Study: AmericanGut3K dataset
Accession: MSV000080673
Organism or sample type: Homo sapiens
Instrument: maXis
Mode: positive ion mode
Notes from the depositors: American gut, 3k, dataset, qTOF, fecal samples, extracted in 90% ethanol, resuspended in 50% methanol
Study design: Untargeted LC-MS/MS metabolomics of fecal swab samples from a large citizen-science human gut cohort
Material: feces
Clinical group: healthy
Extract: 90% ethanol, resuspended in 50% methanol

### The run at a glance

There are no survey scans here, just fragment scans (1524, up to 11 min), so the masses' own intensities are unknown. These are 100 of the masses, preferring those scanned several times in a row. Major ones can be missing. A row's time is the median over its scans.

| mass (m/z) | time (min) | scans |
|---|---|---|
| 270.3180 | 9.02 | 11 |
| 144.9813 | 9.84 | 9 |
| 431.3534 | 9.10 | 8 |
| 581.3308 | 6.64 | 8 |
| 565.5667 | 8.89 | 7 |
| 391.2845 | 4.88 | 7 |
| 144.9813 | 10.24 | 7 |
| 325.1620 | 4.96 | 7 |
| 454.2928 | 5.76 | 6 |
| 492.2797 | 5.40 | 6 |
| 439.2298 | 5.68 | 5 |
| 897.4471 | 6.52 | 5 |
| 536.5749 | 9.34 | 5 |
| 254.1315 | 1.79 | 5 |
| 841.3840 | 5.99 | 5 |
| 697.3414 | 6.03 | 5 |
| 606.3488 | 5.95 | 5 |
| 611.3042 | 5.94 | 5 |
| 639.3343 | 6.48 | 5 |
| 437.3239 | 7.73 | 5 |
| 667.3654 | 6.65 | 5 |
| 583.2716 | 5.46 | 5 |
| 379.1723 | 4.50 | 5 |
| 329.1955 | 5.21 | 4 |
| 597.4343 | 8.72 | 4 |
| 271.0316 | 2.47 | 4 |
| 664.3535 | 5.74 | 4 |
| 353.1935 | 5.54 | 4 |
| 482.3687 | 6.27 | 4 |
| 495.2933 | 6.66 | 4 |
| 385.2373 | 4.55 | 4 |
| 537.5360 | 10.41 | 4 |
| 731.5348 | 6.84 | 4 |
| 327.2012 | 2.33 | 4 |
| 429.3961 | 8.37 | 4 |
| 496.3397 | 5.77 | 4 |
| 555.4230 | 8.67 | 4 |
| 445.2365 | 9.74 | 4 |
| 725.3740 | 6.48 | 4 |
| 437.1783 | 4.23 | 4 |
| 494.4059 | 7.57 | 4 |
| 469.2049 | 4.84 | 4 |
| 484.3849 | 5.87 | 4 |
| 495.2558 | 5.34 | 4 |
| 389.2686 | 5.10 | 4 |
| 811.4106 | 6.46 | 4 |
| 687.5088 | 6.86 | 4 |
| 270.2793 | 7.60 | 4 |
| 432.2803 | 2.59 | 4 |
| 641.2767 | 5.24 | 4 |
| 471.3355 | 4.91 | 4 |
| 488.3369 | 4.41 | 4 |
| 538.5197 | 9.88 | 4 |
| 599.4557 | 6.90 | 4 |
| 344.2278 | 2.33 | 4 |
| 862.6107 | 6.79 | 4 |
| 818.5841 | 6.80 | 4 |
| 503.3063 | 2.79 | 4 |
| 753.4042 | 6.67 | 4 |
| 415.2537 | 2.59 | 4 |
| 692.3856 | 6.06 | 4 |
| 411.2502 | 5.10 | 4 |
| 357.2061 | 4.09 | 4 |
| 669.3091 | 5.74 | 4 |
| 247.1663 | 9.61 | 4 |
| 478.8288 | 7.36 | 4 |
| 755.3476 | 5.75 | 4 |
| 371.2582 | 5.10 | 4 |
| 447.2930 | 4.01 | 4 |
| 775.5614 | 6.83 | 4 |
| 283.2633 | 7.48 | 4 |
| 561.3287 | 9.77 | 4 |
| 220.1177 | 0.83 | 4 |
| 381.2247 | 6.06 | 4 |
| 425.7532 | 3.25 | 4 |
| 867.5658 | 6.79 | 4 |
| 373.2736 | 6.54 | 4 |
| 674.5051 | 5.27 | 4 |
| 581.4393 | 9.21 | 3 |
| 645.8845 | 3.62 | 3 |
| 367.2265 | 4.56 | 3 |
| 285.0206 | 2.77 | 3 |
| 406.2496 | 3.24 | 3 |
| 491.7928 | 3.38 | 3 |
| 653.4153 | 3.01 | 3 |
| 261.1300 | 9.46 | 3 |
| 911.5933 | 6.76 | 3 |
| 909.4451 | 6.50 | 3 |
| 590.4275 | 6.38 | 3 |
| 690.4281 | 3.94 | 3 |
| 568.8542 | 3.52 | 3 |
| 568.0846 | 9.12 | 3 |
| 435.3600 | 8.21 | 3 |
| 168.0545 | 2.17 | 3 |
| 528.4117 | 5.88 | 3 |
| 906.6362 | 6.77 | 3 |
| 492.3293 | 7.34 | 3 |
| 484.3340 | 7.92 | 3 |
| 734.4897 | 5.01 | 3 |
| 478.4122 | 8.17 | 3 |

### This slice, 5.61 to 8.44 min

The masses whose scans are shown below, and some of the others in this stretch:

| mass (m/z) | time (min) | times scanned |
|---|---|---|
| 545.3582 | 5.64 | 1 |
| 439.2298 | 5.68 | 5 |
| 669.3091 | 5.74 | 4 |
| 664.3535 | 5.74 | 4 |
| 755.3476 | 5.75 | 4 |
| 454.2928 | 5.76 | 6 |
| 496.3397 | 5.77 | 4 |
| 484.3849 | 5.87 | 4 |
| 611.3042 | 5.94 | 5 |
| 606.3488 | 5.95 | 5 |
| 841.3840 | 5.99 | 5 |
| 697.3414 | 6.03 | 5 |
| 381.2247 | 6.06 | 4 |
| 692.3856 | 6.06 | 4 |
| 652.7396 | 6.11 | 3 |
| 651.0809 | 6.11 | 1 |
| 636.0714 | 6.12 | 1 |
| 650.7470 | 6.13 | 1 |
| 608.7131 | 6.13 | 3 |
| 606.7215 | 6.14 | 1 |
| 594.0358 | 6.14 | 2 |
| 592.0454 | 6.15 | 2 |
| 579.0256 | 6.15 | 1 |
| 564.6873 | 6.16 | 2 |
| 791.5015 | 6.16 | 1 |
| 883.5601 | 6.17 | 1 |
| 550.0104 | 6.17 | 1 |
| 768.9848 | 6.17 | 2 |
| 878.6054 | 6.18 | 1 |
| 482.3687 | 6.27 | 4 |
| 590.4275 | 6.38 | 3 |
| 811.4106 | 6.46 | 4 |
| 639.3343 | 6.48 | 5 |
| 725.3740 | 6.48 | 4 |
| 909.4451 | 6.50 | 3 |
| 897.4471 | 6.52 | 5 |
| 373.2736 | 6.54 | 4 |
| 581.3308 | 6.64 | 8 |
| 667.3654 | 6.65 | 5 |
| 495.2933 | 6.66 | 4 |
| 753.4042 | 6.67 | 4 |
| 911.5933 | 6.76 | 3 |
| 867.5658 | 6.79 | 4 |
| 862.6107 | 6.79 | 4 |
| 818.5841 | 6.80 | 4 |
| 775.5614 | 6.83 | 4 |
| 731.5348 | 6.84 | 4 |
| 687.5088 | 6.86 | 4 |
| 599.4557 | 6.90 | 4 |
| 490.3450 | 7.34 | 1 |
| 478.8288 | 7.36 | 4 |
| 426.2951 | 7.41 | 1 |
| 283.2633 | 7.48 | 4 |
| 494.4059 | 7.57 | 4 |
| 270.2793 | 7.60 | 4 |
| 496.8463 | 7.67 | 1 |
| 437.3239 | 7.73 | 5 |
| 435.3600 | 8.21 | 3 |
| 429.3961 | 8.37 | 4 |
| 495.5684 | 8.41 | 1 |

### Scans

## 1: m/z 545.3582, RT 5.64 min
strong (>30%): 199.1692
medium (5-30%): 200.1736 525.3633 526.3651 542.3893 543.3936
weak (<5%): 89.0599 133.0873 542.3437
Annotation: Tentative composition C31H49N2O6+. A better scan would help confirm this. Estimated probability 0.72.
Candidates for C31H45NO6 [M+NH4]+, with the chance of each:
CC(CCC(=O)Nc1ccc(O)c(C(=O)O)c1)C1CCC2C3C(O)CC4CC(O)CCC4(C)C3CCC12C, p=0.11
none of these, p=0.89
Peak formulas, by exact mass:
199.1692: C12H23O2+

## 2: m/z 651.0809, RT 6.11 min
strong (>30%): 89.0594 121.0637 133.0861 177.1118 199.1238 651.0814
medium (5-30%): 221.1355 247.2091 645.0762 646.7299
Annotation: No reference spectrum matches. Formula: undetermined. By mass alone: 133.0861 C6H13O3+, 89.0594 C4H9O2+. Possible markers: 133.0861 (polyethylene glycol unit), 89.0594 (polyethylene glycol unit).

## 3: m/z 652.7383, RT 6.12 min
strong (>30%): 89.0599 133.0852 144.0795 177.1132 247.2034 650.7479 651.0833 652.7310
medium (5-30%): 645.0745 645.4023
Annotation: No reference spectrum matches. Formula: undetermined. By mass alone: 89.0599 C4H9O2+. Possible markers: 89.0599 (polyethylene glycol unit).

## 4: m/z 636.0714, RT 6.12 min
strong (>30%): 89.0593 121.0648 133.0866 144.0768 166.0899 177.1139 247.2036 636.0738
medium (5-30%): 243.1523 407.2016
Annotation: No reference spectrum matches. Formula: undetermined. By mass alone: 133.0866 C6H13O3+, 121.0648 C8H9O+, 89.0593 C4H9O2+. Possible markers: 133.0866 (polyethylene glycol unit), 89.0593 (polyethylene glycol unit).

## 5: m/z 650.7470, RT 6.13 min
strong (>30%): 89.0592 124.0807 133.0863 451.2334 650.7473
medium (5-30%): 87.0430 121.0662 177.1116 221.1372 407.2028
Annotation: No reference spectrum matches. Formula: undetermined. By mass alone: 133.0863 C6H13O3+, 89.0592 C4H9O2+, 87.0430 C4H7O2+. Possible markers: 133.0863 (polyethylene glycol unit), 89.0592 (polyethylene glycol unit).

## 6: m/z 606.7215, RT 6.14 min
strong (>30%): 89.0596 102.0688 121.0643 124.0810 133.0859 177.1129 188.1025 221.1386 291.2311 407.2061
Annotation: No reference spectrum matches. Formula: undetermined. By mass alone: 89.0596 C4H9O2+. Possible markers: 89.0596 (polyethylene glycol unit).

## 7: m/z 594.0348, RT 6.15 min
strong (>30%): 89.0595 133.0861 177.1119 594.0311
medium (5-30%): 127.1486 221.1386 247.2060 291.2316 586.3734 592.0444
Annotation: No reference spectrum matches. Formula: undetermined. By mass alone: 133.0861 C6H13O3+, 127.1486 C9H19+, 89.0595 C4H9O2+. Possible markers: 133.0861 (polyethylene glycol unit), 89.0595 (polyethylene glycol unit).

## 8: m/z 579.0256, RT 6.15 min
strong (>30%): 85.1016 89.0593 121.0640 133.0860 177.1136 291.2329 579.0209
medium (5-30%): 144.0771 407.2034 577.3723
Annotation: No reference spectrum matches. Formula: undetermined. By mass alone: 133.0860 C6H13O3+, 89.0593 C4H9O2+, 85.1016 C6H13+. Possible markers: 133.0860 (polyethylene glycol unit), 89.0593 (polyethylene glycol unit).

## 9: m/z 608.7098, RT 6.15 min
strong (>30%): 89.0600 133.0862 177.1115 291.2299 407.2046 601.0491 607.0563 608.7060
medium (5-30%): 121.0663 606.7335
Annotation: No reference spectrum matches. Formula: undetermined. By mass alone: 133.0862 C6H13O3+, 89.0600 C4H9O2+. Possible markers: 133.0862 (polyethylene glycol unit), 89.0600 (polyethylene glycol unit).

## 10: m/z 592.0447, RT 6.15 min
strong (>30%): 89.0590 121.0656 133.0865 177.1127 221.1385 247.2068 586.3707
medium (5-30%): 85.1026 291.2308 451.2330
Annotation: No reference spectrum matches. Formula: undetermined. By mass alone: 133.0865 C6H13O3+, 89.0590 C4H9O2+. Possible markers: 133.0865 (polyethylene glycol unit), 89.0590 (polyethylene glycol unit).

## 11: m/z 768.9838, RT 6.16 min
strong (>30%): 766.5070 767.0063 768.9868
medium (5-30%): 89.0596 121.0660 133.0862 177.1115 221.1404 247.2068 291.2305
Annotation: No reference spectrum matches. Formula: undetermined. By mass alone: 133.0862 C6H13O3+, 89.0596 C4H9O2+. Possible markers: 133.0862 (polyethylene glycol unit), 89.0596 (polyethylene glycol unit).

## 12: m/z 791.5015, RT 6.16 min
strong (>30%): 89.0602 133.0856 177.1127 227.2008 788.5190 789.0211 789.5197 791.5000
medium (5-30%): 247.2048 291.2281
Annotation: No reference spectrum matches. Formula: undetermined. By mass alone: 89.0602 C4H9O2+. Possible markers: 89.0602 (polyethylene glycol unit).

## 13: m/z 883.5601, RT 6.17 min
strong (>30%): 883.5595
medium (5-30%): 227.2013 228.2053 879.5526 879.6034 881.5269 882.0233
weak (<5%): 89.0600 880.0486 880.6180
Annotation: [M+Na]+ of C42H84O17; a weak lead is CCCCCCCCCCCC(=O)OCCOCCOCCOCCOCCOCCOCCOCCOCCOCCOCCOCCOCCOCCOCCO or something close to it.

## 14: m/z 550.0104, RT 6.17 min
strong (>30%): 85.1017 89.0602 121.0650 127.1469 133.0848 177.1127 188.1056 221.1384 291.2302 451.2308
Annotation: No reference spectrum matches. Formula: undetermined. By mass alone: 127.1469 C9H19+, 121.0650 C8H9O+, 89.0602 C4H9O2+, 85.1017 C6H13+. Possible markers: 89.0602 (polyethylene glycol unit).

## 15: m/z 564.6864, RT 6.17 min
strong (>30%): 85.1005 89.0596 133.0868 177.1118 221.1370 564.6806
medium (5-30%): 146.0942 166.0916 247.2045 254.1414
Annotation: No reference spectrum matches. Formula: undetermined. By mass alone: 89.0596 C4H9O2+, 85.1005 C6H13+. Possible markers: 89.0596 (polyethylene glycol unit).

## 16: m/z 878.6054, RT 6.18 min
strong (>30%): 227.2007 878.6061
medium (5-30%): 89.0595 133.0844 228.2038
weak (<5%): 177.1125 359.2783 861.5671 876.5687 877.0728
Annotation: Comes out with scan 13, and the two masses fit one molecule, C42H84O17, as [M+Na]+ there and [M+NH4]+ here. Likely CCCCCCCCCCCC(=O)OCCOCCOCCOCCOCCOCCOCCOCCOCCOCCOCCOCCOCCOCCOCCO or a close isomer (C42H84O17, [M+NH4]+). Estimated probability 0.76.
Peak formulas, by exact mass:
89.0595: C4H9O2+
177.1125: C8H17O4+
227.2007: C14H27O2+
878.6061: C42H88NO17+ precursor

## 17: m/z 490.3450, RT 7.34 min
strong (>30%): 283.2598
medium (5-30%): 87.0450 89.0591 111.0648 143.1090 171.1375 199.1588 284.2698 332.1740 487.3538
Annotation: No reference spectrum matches. Formula: undetermined. By mass alone: 89.0591 C4H9O2+. Possible markers: 89.0591 (polyethylene glycol unit).

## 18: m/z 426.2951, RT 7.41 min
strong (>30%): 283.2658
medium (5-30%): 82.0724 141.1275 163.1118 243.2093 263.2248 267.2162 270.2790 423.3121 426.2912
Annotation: Tentative composition C25H41NNaO3+. This ion alone may not settle the call.

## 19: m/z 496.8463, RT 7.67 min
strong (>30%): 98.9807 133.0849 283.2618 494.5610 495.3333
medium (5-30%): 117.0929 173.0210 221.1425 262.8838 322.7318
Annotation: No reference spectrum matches. Formula: undetermined.

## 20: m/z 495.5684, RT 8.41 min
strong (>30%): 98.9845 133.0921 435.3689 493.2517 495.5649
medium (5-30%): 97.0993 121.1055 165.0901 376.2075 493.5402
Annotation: Tentative composition C34H72N+. What was isolated is the M+1 isotope of that ion.

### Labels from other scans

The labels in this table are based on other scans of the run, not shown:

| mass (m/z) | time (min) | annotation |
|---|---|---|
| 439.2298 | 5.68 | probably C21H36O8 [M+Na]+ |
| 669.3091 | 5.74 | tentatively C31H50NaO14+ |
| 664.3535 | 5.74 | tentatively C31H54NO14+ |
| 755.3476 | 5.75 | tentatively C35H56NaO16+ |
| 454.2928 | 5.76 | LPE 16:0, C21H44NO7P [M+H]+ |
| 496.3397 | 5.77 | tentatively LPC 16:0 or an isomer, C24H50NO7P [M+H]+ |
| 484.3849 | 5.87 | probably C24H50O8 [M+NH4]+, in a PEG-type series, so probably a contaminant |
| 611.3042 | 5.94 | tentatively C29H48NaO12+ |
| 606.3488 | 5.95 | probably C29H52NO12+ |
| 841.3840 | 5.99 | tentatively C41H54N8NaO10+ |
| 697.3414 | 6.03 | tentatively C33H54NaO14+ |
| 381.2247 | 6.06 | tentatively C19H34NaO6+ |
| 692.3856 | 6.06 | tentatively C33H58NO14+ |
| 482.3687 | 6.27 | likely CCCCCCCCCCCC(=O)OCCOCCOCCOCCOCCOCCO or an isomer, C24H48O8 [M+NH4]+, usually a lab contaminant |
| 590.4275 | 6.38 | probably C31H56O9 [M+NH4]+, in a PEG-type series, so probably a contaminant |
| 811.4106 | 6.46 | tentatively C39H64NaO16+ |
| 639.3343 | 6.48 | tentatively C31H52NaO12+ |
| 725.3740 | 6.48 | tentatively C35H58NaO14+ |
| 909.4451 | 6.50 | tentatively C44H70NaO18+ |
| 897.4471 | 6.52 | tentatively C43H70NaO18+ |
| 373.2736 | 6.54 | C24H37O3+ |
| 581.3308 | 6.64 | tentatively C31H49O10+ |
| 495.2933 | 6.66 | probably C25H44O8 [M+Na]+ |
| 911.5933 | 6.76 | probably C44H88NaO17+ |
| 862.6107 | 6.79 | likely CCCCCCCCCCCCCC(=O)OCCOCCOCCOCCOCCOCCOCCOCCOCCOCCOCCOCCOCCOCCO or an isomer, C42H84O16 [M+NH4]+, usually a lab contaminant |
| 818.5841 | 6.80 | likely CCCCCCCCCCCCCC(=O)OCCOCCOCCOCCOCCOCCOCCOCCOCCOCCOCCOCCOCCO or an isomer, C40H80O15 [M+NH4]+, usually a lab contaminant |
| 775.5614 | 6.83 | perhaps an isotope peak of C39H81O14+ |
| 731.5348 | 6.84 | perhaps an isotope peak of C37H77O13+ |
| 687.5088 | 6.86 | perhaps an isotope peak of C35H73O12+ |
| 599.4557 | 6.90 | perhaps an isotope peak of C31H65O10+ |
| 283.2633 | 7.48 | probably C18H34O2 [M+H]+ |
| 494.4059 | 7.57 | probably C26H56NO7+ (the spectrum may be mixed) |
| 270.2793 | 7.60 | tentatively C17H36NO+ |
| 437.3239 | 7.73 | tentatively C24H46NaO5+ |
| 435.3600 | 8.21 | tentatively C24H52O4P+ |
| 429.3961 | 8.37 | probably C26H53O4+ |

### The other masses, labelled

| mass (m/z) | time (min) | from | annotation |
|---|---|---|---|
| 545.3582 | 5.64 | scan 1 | tentatively C31H49N2O6+ |
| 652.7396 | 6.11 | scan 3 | not assigned |
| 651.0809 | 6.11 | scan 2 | not assigned |
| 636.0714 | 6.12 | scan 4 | not assigned |
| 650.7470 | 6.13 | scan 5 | not assigned |
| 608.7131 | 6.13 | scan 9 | not assigned |
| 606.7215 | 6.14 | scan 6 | not assigned |
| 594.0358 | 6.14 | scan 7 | not assigned |
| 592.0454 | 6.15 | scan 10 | not assigned |
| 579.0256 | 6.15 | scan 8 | not assigned |
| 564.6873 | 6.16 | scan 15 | not assigned |
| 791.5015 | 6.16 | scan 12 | not assigned |
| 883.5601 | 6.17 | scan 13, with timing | probably [M+Na]+ of the molecule that gives 878.6054 (C42H84O17), usually a lab contaminant |
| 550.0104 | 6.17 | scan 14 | not assigned |
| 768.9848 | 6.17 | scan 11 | not assigned |
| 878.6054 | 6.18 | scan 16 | likely CCCCCCCCCCCC(=O)OCCOCCOCCOCCOCCOCCOCCOCCOCCOCCOCCOCCOCCOCCOCCO or an isomer, C42H84O17 [M+NH4]+, usually a lab contaminant |
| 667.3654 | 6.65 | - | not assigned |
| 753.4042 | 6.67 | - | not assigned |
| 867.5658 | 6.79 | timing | probably [M+Na]+ of the molecule that gives 862.6107 (C42H84O16), usually a lab contaminant |
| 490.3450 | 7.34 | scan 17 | not assigned |
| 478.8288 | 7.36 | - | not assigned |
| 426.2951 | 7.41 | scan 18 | tentatively C25H41NNaO3+ |
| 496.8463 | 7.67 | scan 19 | not assigned |
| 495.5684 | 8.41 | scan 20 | perhaps an isotope peak of C34H72N+ |

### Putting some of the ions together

- At 6.18 min, 2 masses probably come from one molecule, likely CCCCCCCCCCCC(=O)OCCOCCOCCOCCOCCOCCOCCOCCOCCOCCOCCOCCOCCOCCOCCO or an isomer (C42H84O17), usually a lab contaminant: 878.6054 [M+NH4]+ and 883.5601 [M+Na]+.
- At 6.79 min, 2 masses probably come from one molecule, likely CCCCCCCCCCCCCC(=O)OCCOCCOCCOCCOCCOCCOCCOCCOCCOCCOCCOCCOCCOCCO or an isomer (C42H84O16), usually a lab contaminant: 862.6107 [M+NH4]+ and 867.5658 [M+Na]+.